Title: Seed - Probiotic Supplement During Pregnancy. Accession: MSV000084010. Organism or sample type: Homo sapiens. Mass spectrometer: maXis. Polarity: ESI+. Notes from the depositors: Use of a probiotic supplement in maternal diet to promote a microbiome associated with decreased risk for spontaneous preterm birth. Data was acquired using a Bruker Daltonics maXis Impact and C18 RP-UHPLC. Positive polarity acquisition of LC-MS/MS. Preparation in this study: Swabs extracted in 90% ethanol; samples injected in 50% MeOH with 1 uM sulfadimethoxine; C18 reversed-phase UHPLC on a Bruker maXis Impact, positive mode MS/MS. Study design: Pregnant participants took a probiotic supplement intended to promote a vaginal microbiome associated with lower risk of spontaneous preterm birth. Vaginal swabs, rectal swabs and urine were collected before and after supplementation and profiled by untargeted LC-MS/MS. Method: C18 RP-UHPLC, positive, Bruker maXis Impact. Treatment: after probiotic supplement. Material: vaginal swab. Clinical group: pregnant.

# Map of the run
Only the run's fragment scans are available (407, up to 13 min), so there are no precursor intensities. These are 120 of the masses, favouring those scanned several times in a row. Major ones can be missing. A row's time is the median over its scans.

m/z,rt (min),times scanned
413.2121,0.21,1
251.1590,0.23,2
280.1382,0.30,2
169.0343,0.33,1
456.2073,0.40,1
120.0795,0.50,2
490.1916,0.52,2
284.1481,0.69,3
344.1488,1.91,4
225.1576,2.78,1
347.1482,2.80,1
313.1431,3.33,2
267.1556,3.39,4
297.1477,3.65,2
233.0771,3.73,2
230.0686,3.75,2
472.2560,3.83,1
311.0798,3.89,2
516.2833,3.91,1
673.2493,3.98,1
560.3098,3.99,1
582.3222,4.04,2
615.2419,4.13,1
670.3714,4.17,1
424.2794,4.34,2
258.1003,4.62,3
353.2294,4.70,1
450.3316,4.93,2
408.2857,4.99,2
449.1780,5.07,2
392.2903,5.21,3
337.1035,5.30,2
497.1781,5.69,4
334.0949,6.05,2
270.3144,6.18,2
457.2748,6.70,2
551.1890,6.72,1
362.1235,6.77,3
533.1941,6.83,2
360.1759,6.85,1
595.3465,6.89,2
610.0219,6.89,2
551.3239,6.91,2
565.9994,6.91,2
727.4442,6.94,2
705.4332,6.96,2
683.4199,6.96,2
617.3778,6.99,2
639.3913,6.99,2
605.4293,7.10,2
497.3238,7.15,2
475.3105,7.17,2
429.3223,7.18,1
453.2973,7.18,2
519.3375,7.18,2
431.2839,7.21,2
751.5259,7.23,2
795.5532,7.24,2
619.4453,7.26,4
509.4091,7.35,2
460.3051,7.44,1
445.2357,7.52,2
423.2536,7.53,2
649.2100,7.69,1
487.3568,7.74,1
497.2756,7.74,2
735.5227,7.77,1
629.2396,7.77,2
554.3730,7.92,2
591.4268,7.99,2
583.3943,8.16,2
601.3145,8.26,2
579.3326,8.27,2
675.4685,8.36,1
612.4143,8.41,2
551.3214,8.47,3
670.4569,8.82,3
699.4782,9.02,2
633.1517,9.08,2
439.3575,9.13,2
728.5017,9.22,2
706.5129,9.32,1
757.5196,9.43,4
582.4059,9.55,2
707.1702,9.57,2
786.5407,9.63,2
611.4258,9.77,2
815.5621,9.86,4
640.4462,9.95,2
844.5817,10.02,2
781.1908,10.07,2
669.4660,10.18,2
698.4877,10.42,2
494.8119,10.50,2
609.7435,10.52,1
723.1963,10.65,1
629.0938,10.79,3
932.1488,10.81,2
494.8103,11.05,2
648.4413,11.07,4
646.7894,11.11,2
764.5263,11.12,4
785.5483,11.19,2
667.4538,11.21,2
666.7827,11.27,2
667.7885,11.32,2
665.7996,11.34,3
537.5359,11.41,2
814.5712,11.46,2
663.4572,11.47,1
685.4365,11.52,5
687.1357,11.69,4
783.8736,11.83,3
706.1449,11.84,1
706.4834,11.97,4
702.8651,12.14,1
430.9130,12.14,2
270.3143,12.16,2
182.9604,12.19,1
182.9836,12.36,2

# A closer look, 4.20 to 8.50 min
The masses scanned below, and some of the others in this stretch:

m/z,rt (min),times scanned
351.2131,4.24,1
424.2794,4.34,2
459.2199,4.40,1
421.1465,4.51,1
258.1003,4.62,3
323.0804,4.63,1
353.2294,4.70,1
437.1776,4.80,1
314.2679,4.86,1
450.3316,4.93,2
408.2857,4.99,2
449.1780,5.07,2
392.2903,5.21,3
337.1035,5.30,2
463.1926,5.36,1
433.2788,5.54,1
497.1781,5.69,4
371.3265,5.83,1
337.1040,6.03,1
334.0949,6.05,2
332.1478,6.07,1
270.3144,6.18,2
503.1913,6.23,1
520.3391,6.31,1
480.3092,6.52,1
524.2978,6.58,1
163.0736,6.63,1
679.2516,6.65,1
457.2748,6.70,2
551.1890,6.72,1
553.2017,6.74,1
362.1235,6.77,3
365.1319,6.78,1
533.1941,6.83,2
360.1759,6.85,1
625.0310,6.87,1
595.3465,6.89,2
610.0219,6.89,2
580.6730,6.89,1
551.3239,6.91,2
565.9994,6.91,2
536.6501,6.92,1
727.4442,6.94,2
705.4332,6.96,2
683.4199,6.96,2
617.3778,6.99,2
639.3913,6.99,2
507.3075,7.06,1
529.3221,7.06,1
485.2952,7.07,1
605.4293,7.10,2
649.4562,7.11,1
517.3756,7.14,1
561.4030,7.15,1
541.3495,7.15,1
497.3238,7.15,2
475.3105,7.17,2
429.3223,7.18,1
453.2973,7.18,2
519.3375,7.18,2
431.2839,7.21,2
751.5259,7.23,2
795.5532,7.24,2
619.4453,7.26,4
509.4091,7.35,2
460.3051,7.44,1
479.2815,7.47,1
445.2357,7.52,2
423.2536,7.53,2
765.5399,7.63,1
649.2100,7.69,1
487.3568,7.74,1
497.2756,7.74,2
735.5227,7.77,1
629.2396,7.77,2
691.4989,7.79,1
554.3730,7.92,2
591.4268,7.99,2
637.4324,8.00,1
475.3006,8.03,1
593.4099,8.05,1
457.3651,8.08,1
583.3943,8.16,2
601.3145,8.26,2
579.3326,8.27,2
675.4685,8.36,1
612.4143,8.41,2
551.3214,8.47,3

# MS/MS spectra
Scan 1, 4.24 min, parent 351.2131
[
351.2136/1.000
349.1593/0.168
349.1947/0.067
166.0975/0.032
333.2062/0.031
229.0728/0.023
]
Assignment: Tentative composition C18H32NaO5+. This scan alone may not settle the call.

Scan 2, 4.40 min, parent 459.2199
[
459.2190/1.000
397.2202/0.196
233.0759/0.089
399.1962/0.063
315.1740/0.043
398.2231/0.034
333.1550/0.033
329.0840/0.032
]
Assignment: Ion C20H36NaO10+, likely [M+Na]+ of C20H36O10; structure open.
Ranked candidates for C20H36O10 [M+Na]+: CCCCCC(CC)OC1OC(COC(=O)CC(C)(O)CC(=O)O)C(O)C(O)C1O 43%; CCCCCCCCOC1OC(COC(=O)CC(C)(O)CC(=O)O)C(O)C(O)C1O (in silico) 5%; not listed 52%
Assigned peaks: m/z 329.0840 C12H18NaO9+ (loss of C8H18O); m/z 397.2202 C19H34NaO7+ (loss of CH2O3); m/z 399.1962 C18H32NaO8+ (loss of C2H4O2); m/z 459.2190 C20H36NaO10+ precursor

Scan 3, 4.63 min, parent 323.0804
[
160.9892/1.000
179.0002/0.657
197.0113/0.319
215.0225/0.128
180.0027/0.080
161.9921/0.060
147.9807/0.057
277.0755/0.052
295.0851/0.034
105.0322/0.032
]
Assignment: Likely metal adduct ion.

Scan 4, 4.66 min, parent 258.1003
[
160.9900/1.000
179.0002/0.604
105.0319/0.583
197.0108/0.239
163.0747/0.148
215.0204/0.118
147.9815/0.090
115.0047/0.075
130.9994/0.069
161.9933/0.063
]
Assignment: Likely metal adduct ion.

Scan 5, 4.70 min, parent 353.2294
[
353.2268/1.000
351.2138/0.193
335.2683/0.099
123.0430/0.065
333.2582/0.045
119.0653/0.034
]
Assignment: Tentative composition C18H34NaO5+. This scan alone may not settle the call.

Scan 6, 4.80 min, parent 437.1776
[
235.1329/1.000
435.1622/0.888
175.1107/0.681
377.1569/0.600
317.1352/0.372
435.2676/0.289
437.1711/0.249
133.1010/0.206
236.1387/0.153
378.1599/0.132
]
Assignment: Ion C20H30NaO9+, likely [M+Na]+ of C20H30O9; structure open.
Ranked candidates for C20H30O9 [M+Na]+: C=C(CCOC(C)=O)CC1CC(OC(C)=O)C(OC(C)=O)C(CCOC(C)=O)O1 7%; C=CC(CC(COC(C)=O)OC(C)=O)OC(C=C)CC(COC(C)=O)OC(C)=O 5%; not listed 88%
Assigned peaks: m/z 133.1010 C10H13+; m/z 377.1569 C18H26NaO7+ (loss of C2H4O2)

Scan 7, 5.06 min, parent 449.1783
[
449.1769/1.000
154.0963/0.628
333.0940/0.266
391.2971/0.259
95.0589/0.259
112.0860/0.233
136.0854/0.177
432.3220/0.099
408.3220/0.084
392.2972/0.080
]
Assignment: Tentative composition C21H30NaO9+. This scan alone may not settle the call.
Assigned peaks: m/z 333.0940 C15H18NaO7+ (loss of C6H12O2); m/z 449.1769 C21H30NaO9+ precursor

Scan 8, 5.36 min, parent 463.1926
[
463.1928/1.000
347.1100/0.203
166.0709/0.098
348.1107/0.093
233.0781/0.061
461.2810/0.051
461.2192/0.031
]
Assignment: Tentative composition C22H32NaO9+. This scan alone may not settle the call.

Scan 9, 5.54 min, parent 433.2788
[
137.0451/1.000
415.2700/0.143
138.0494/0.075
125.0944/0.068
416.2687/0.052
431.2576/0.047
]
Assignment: Tentative composition C23H37N4O4+.
Assigned peaks: m/z 137.0451 C5H5N4O+; m/z 415.2700 C23H35N4O3+ (loss of H2O)

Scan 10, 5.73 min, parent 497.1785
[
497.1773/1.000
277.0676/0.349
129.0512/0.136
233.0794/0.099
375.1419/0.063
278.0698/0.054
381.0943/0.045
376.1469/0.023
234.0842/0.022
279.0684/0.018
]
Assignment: Ion C25H30NaO9+, likely [M+Na]+ of C25H30O9; structure open.
Assigned peaks: m/z 129.0512 C4H10NaO3+; m/z 277.0676 C12H14NaO6+; m/z 381.0943 C19H18NaO7+ (loss of C6H12O2); m/z 497.1773 C25H30NaO9+ precursor

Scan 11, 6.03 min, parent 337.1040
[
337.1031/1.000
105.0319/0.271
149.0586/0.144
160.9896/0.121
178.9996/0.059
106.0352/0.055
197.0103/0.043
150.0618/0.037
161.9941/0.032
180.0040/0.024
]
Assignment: Likely Diethylene glycol dibenzoate, O=C(OCCOCCOC(=O)c1ccccc1)c1ccccc1 (C18H18O5, [M+Na]+).
Ranked candidates for C18H18O5 [M+Na]+: Diethylene glycol dibenzoate, O=C(OCCOCCOC(=O)c1ccccc1)c1ccccc1 85%; not listed 15%

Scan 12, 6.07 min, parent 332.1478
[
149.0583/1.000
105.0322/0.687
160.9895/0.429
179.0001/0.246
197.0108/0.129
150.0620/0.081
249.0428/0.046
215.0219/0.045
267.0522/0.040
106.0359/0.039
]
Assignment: Appears at about the same time as scan 11, and the two masses fit one molecule, C18H18O5, as [M+Na]+ there and [M+NH4]+ here. Likely Diethylene glycol dibenzoate, O=C(OCCOCCOC(=O)c1ccccc1)c1ccccc1 (C18H18O5, [M+NH4]+). Class: Benzene and substituted derivatives.
Ranked candidates for C18H18O5 [M+NH4]+: Diethylene glycol dibenzoate, O=C(OCCOCCOC(=O)c1ccccc1)c1ccccc1 85%; not listed 15%
Assigned peaks: m/z 105.0322 C7H5O+ benzoyl; m/z 149.0583 C9H9O2+ (piece *CCOC(=O)c1ccccc1)

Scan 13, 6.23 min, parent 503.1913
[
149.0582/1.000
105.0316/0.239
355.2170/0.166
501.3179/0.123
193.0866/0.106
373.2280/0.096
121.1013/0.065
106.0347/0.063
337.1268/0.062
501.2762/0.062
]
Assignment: Tentative composition C26H31O10+. This scan alone may not settle the call.
Ranked candidates for C26H30O10 [M+H]+: O=C(CCC(=O)OCCOCCOC(=O)c1ccccc1)OCCOCCOC(=O)c1ccccc1 (in silico) 10%; not listed 90%
Assigned peaks: m/z 121.1013 C9H13+; m/z 149.0582 C9H9O2+; m/z 193.0866 C11H13O3+

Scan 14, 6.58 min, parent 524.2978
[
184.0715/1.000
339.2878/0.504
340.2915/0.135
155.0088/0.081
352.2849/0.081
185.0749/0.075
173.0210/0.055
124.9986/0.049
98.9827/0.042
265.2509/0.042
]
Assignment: Tentatively the lipid LPS 18:1 (C24H46NO9P, [M+H]+).
Assigned peaks: m/z 98.9827 H4O4P+; m/z 124.9986 C2H6O4P+; m/z 155.0088 C3H8O5P+; m/z 173.0210 C3H10O6P+; m/z 184.0715 C5H15NO4P+; m/z 265.2509 C18H33O+; m/z 339.2878 C21H39O3+ (loss of C3H8NO6P); m/z 352.2849 C21H38NO3+ (loss of C3H9O6P)

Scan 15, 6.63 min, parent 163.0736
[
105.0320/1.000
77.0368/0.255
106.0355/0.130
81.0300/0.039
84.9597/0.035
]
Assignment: Tentative composition C10H11O2+. This scan alone may not settle the call.
Ranked candidates: Benzoylacetone, CC(=O)CC(=O)c1ccccc1 as [M+H]+ 22%; 2-hydroxypropyl benzoate, CC(O)COC(=O)c1ccccc1 as [M+H-H2O]+ 3%; not listed 75%
Assigned peaks: m/z 77.0368 C6H5+ (loss of C4H6O2); m/z 105.0320 C7H5O+ (loss of C3H6O)

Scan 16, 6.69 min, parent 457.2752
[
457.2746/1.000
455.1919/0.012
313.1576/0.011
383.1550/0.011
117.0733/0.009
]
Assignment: Tentative composition C22H42NaO8+. This scan alone may not settle the call.

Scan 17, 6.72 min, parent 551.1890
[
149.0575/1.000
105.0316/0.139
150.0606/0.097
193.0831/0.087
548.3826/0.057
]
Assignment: Tentative composition C30H31O10+. This scan alone may not settle the call. Much of the strong signal is not assigned to this ion.

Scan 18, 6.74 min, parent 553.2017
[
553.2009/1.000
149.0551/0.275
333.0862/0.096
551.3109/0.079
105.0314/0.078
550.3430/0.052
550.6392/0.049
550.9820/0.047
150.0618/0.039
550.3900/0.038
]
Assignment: Tentative composition C28H34NaO10+. This scan alone may not settle the call.

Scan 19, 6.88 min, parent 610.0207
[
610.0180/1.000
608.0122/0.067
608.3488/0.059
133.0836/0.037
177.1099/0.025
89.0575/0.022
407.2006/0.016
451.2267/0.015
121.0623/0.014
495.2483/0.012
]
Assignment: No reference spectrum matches. No confident formula.

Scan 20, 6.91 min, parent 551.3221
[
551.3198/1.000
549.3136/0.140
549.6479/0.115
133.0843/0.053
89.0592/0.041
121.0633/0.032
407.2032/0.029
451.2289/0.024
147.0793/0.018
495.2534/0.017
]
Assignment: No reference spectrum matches. No confident formula. Low-mass fragments fit 89.0592 C4H9O2+.

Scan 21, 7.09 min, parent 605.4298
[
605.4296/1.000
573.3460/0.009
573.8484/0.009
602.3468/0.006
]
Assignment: Tentative composition C32H61O10+. This ion alone may not settle the call.

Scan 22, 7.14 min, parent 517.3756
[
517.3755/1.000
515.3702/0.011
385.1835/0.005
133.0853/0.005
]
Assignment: Tentative composition C26H54NaO8+. This scan alone may not settle the call.

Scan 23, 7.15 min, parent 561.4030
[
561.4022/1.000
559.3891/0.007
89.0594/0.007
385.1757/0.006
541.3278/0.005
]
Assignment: Tentative composition C28H58NaO9+. This scan alone may not settle the call.

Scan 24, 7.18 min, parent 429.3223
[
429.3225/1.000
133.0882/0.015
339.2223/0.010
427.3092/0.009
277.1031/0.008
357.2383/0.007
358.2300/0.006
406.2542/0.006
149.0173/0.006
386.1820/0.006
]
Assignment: Tentative composition C22H46NaO6+. This scan alone may not settle the call.

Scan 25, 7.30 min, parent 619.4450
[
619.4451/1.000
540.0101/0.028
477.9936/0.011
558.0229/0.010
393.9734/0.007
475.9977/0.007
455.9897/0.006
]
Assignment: The ion is C31H64NaO10+. This ion alone may not settle the call.

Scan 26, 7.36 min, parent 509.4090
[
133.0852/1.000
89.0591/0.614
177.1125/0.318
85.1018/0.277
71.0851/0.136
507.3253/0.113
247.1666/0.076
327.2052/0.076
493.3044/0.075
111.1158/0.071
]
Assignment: Tentative composition C27H57O8+.
Ranked candidates for C27H56O8 [M+H]+: CCCCCCCCCCCCCOCCOCCOCCOCCOCCOCCOCCO 20%; CC(C)CCCCCCCCCCOCCOCCOCCOCCOCCOCCOCCO 4%; not listed 76%
Assigned peaks: m/z 71.0851 C5H11+; m/z 85.1018 C6H13+; m/z 111.1158 C8H15+; m/z 327.2052 C14H31O8+ (loss of C13H26)

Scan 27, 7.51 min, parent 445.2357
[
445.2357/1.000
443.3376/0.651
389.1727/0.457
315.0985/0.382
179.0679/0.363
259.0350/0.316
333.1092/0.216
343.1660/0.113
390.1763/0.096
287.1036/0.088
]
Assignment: Tentative composition C20H39NaO7P+. This scan alone may not settle the call.
Assigned peaks: m/z 179.0679 C8H12NaO3+; m/z 259.0350 C8H13NaO6P+ (loss of C12H26O); m/z 287.1036 C11H21NaO5P+ (loss of C9H18O2); m/z 315.0985 C12H21NaO6P+ (loss of C8H18O); m/z 333.1092 C12H23NaO7P+ (loss of C8H16); m/z 389.1727 C16H31NaO7P+ (loss of C4H8); m/z 445.2357 C20H39NaO7P+ precursor

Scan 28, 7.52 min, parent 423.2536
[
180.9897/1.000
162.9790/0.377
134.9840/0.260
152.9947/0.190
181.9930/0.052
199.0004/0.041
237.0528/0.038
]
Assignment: Tentatively dibutyl 2-dibutoxyphosphorylbutanedioate, CCCCOC(=O)CC(C(=O)OCCCC)P(=O)(OCCCC)OCCCC (C20H39O7P, [M+H]+).
Ranked candidates for C20H39O7P [M+H]+: dibutyl 2-dibutoxyphosphorylbutanedioate, CCCCOC(=O)CC(C(=O)OCCCC)P(=O)(OCCCC)OCCCC 64%; not listed 36%
Assigned peaks: m/z 134.9840 C3H4O4P+; m/z 152.9947 C3H6O5P+; m/z 162.9790 C4H4O5P+; m/z 180.9897 C4H6O6P+; m/z 199.0004 C4H8O7P+

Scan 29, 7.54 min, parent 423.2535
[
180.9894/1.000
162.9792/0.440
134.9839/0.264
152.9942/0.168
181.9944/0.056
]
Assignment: Tentatively dibutyl 2-dibutoxyphosphorylbutanedioate, CCCCOC(=O)CC(C(=O)OCCCC)P(=O)(OCCCC)OCCCC (C20H39O7P, [M+H]+). This scan alone may not settle the call.
Ranked candidates for C20H39O7P [M+H]+: dibutyl 2-dibutoxyphosphorylbutanedioate, CCCCOC(=O)CC(C(=O)OCCCC)P(=O)(OCCCC)OCCCC 58%; not listed 42%
Assigned peaks: m/z 134.9839 C3H4O4P+; m/z 152.9942 C3H6O5P+; m/z 162.9792 C4H4O5P+; m/z 180.9894 C4H6O6P+

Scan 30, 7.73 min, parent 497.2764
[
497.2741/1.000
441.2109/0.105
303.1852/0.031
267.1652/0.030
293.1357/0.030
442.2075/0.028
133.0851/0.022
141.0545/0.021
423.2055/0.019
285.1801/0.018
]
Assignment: Tentative composition C28H42NaO4S+. This scan alone may not settle the call.
Ranked candidates for C28H42O4S [M+Na]+: Lunacalcipol, C=C1C(=CC=C2CCCC3(C)C(C(C)CC=CS(=O)(=O)C(C)(C)C)=CCC23)CC(O)CC1O 37%; not listed 63%
Assigned peaks: m/z 141.0545 C7H9O3+; m/z 267.1652 C12H27O4S+; m/z 285.1801 C17H26NaO2+; m/z 293.1357 C18H22NaS+; m/z 441.2109 C24H34NaO4S+ (loss of C4H8); m/z 497.2741 C28H42NaO4S+ precursor

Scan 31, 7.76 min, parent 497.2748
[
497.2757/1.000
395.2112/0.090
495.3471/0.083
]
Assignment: Tentative composition C28H42NaO4S+. This scan alone may not settle the call.

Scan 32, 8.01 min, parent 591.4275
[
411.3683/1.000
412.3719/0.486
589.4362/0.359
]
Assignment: Ion C35H59O7+, likely [M+H]+ of C35H58O7; structure open.

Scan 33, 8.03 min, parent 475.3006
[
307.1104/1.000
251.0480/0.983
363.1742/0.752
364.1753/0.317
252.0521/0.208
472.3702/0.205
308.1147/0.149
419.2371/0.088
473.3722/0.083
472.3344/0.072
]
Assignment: Ion C28H44O4P+, likely [M+H]+ of C28H43O4P; structure open.
Assigned peaks: m/z 307.1104 C16H20O4P+ (loss of C12H24); m/z 363.1742 C20H28O4P+ (loss of C8H16); m/z 419.2371 C24H36O4P+ (loss of C4H8)

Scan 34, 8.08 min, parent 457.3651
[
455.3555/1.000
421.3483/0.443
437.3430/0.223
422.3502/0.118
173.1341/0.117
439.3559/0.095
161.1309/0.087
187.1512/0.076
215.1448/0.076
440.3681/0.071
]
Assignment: Tentative composition C30H49O3+. This scan alone may not settle the call.

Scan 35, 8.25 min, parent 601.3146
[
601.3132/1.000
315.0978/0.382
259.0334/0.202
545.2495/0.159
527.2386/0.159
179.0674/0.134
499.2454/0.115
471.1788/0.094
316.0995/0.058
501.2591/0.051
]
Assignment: Ion C28H51NaO10P+, likely [M+Na]+ of C28H51O10P; structure open. This scan alone may not settle the call.
Assigned peaks: m/z 179.0674 C8H12NaO3+; m/z 471.1788 C20H33NaO9P+ (loss of C8H18O); m/z 527.2386 C24H41NaO9P+ (loss of C4H10O); m/z 545.2495 C24H43NaO10P+ (loss of C4H8); m/z 601.3132 C28H51NaO10P+ precursor

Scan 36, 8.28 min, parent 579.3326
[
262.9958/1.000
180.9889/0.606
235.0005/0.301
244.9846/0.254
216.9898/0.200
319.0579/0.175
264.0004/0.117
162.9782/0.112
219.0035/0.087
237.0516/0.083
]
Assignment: Appears at about the same time as scan 35, and together they fit one molecule, C28H51O10P, as [M+Na]+ there and [M+H]+ here. So this ion is probably C28H52O10P+.
Ranked candidates for C28H51O10P [M+H]+: CCCCOC(=O)CC(C(=O)OCCCC)P(=O)(OCCCC)C(CC(=O)OCCCC)C(=O)OCCCC (in silico) 13%; not listed 87%
Assigned peaks: m/z 162.9782 C4H4O5P+; m/z 180.9889 C4H6O6P+; m/z 216.9898 C7H6O6P+; m/z 219.0035 C7H8O6P+; m/z 237.0516 C8H14O6P+; m/z 244.9846 C8H6O7P+

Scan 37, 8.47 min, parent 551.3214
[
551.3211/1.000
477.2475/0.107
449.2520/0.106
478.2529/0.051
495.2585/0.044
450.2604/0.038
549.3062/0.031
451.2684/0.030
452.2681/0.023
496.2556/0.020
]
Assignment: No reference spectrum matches. No confident formula. Neutral losses: C4H8 to 495.2585.

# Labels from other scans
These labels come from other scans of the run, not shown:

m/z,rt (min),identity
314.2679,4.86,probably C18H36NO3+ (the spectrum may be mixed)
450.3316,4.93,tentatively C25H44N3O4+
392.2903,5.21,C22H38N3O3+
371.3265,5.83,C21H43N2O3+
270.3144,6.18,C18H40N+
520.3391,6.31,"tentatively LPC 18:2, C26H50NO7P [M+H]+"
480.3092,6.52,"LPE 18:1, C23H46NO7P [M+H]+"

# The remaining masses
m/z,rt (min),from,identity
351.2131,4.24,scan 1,tentatively C18H32NaO5+
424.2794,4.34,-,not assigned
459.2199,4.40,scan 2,probably C20H36O10 [M+Na]+
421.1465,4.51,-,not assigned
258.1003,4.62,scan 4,probably a metal adduct ion
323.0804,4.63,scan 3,probably a metal adduct ion
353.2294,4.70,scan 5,tentatively C18H34NaO5+
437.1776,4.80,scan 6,probably C20H30O9 [M+Na]+
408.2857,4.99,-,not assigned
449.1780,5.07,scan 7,tentatively C21H30NaO9+
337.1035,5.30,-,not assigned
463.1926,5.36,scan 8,tentatively C22H32NaO9+
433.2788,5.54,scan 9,tentatively C23H37N4O4+
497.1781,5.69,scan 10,probably C25H30O9 [M+Na]+
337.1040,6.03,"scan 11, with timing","probably [M+Na]+ of the molecule that gives 332.1478 (likely Diethylene glycol dibenzoate), usually a lab contaminant"
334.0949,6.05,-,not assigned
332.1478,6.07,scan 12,"likely Diethylene glycol dibenzoate, C18H18O5 [M+NH4]+, usually a lab contaminant"
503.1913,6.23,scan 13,tentatively C26H31O10+
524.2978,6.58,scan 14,"tentatively LPS 18:1, C24H46NO9P [M+H]+"
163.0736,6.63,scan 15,tentatively C10H11O2+
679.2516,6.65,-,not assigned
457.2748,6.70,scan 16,tentatively C22H42NaO8+
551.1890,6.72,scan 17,tentatively C30H31O10+ (the spectrum may be mixed)
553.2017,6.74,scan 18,tentatively C28H34NaO10+
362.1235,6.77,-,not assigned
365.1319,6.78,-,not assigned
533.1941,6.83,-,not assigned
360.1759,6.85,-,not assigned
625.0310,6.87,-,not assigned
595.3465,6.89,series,"likely a PEG-type polymer or detergent, in a series 44.026 Da apart in neutral mass"
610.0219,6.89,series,"likely a PEG-type polymer or detergent, in a series 44.026 Da apart in neutral mass"
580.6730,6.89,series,"likely a PEG-type polymer or detergent, in a series 44.026 Da apart in neutral mass"
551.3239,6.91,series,"likely a PEG-type polymer or detergent, in a series 44.026 Da apart in neutral mass"
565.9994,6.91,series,"likely a PEG-type polymer or detergent, in a series 44.026 Da apart in neutral mass"
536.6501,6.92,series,"likely a PEG-type polymer or detergent, in a series 44.026 Da apart in neutral mass"
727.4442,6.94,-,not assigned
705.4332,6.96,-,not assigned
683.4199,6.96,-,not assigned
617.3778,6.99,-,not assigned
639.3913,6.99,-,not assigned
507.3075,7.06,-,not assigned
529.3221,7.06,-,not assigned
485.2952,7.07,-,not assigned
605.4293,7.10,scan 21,"tentatively C32H61O10+, in a PEG-type series, so probably a contaminant"
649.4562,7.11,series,"likely a PEG-type polymer or detergent, in a series 44.026 Da apart in neutral mass"
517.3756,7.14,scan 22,"tentatively C26H54NaO8+, in a PEG-type series, so probably a contaminant"
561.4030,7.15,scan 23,"tentatively C28H58NaO9+, in a PEG-type series, so probably a contaminant"
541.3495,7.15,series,"likely a PEG-type polymer or detergent, in a series 44.026 Da apart in neutral mass"
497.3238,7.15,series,"likely a PEG-type polymer or detergent, in a series 44.026 Da apart in neutral mass"
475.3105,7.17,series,"likely a PEG-type polymer or detergent, in a series 44.026 Da apart in neutral mass"
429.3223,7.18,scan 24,"tentatively C22H46NaO6+, in a PEG-type series, so probably a contaminant"
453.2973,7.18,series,"likely a PEG-type polymer or detergent, in a series 44.026 Da apart in neutral mass"
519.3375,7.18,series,"likely a PEG-type polymer or detergent, in a series 44.026 Da apart in neutral mass"
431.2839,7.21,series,"likely a PEG-type polymer or detergent, in a series 44.026 Da apart in neutral mass"
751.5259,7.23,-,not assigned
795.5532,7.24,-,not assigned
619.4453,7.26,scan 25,probably C31H64NaO10+
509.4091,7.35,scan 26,tentatively C27H57O8+
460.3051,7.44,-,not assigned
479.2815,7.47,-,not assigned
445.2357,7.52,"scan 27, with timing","probably [M+Na]+ of the molecule that gives 423.2536 (tentatively dibutyl 2-dibutoxyphosphorylbutanedioate), usually a lab contaminant"
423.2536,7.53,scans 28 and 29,"tentatively dibutyl 2-dibutoxyphosphorylbutanedioate, C20H39O7P [M+H]+, usually a lab contaminant"
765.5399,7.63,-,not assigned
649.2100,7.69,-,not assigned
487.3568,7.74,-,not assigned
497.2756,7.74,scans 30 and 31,tentatively C28H42NaO4S+
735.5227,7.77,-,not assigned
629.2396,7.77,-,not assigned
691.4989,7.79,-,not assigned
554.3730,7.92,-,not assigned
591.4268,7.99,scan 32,probably C35H58O7 [M+H]+
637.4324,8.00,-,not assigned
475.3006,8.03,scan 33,probably C28H43O4P [M+H]+
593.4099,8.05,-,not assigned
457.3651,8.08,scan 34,tentatively C30H49O3+
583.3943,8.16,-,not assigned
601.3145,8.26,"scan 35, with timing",probably [M+Na]+ of the molecule that gives 579.3326 (C28H51O10P)
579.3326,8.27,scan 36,probably C28H51O10P [M+H]+
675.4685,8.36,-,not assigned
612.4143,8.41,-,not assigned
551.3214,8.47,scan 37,not assigned

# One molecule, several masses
- At 6.07 min, 2 masses probably come from one molecule, likely Diethylene glycol dibenzoate (C18H18O5), usually a lab contaminant: 332.1478 [M+NH4]+ and 337.1040 [M+Na]+.
- At 7.53 min, 2 masses probably come from one molecule, tentatively dibutyl 2-dibutoxyphosphorylbutanedioate (C20H39O7P), usually a lab contaminant: 423.2536 [M+H]+ and 445.2357 [M+Na]+.
- At 8.27 min, 2 masses probably come from one molecule, C28H51O10P: 579.3326 [M+H]+ and 601.3145 [M+Na]+.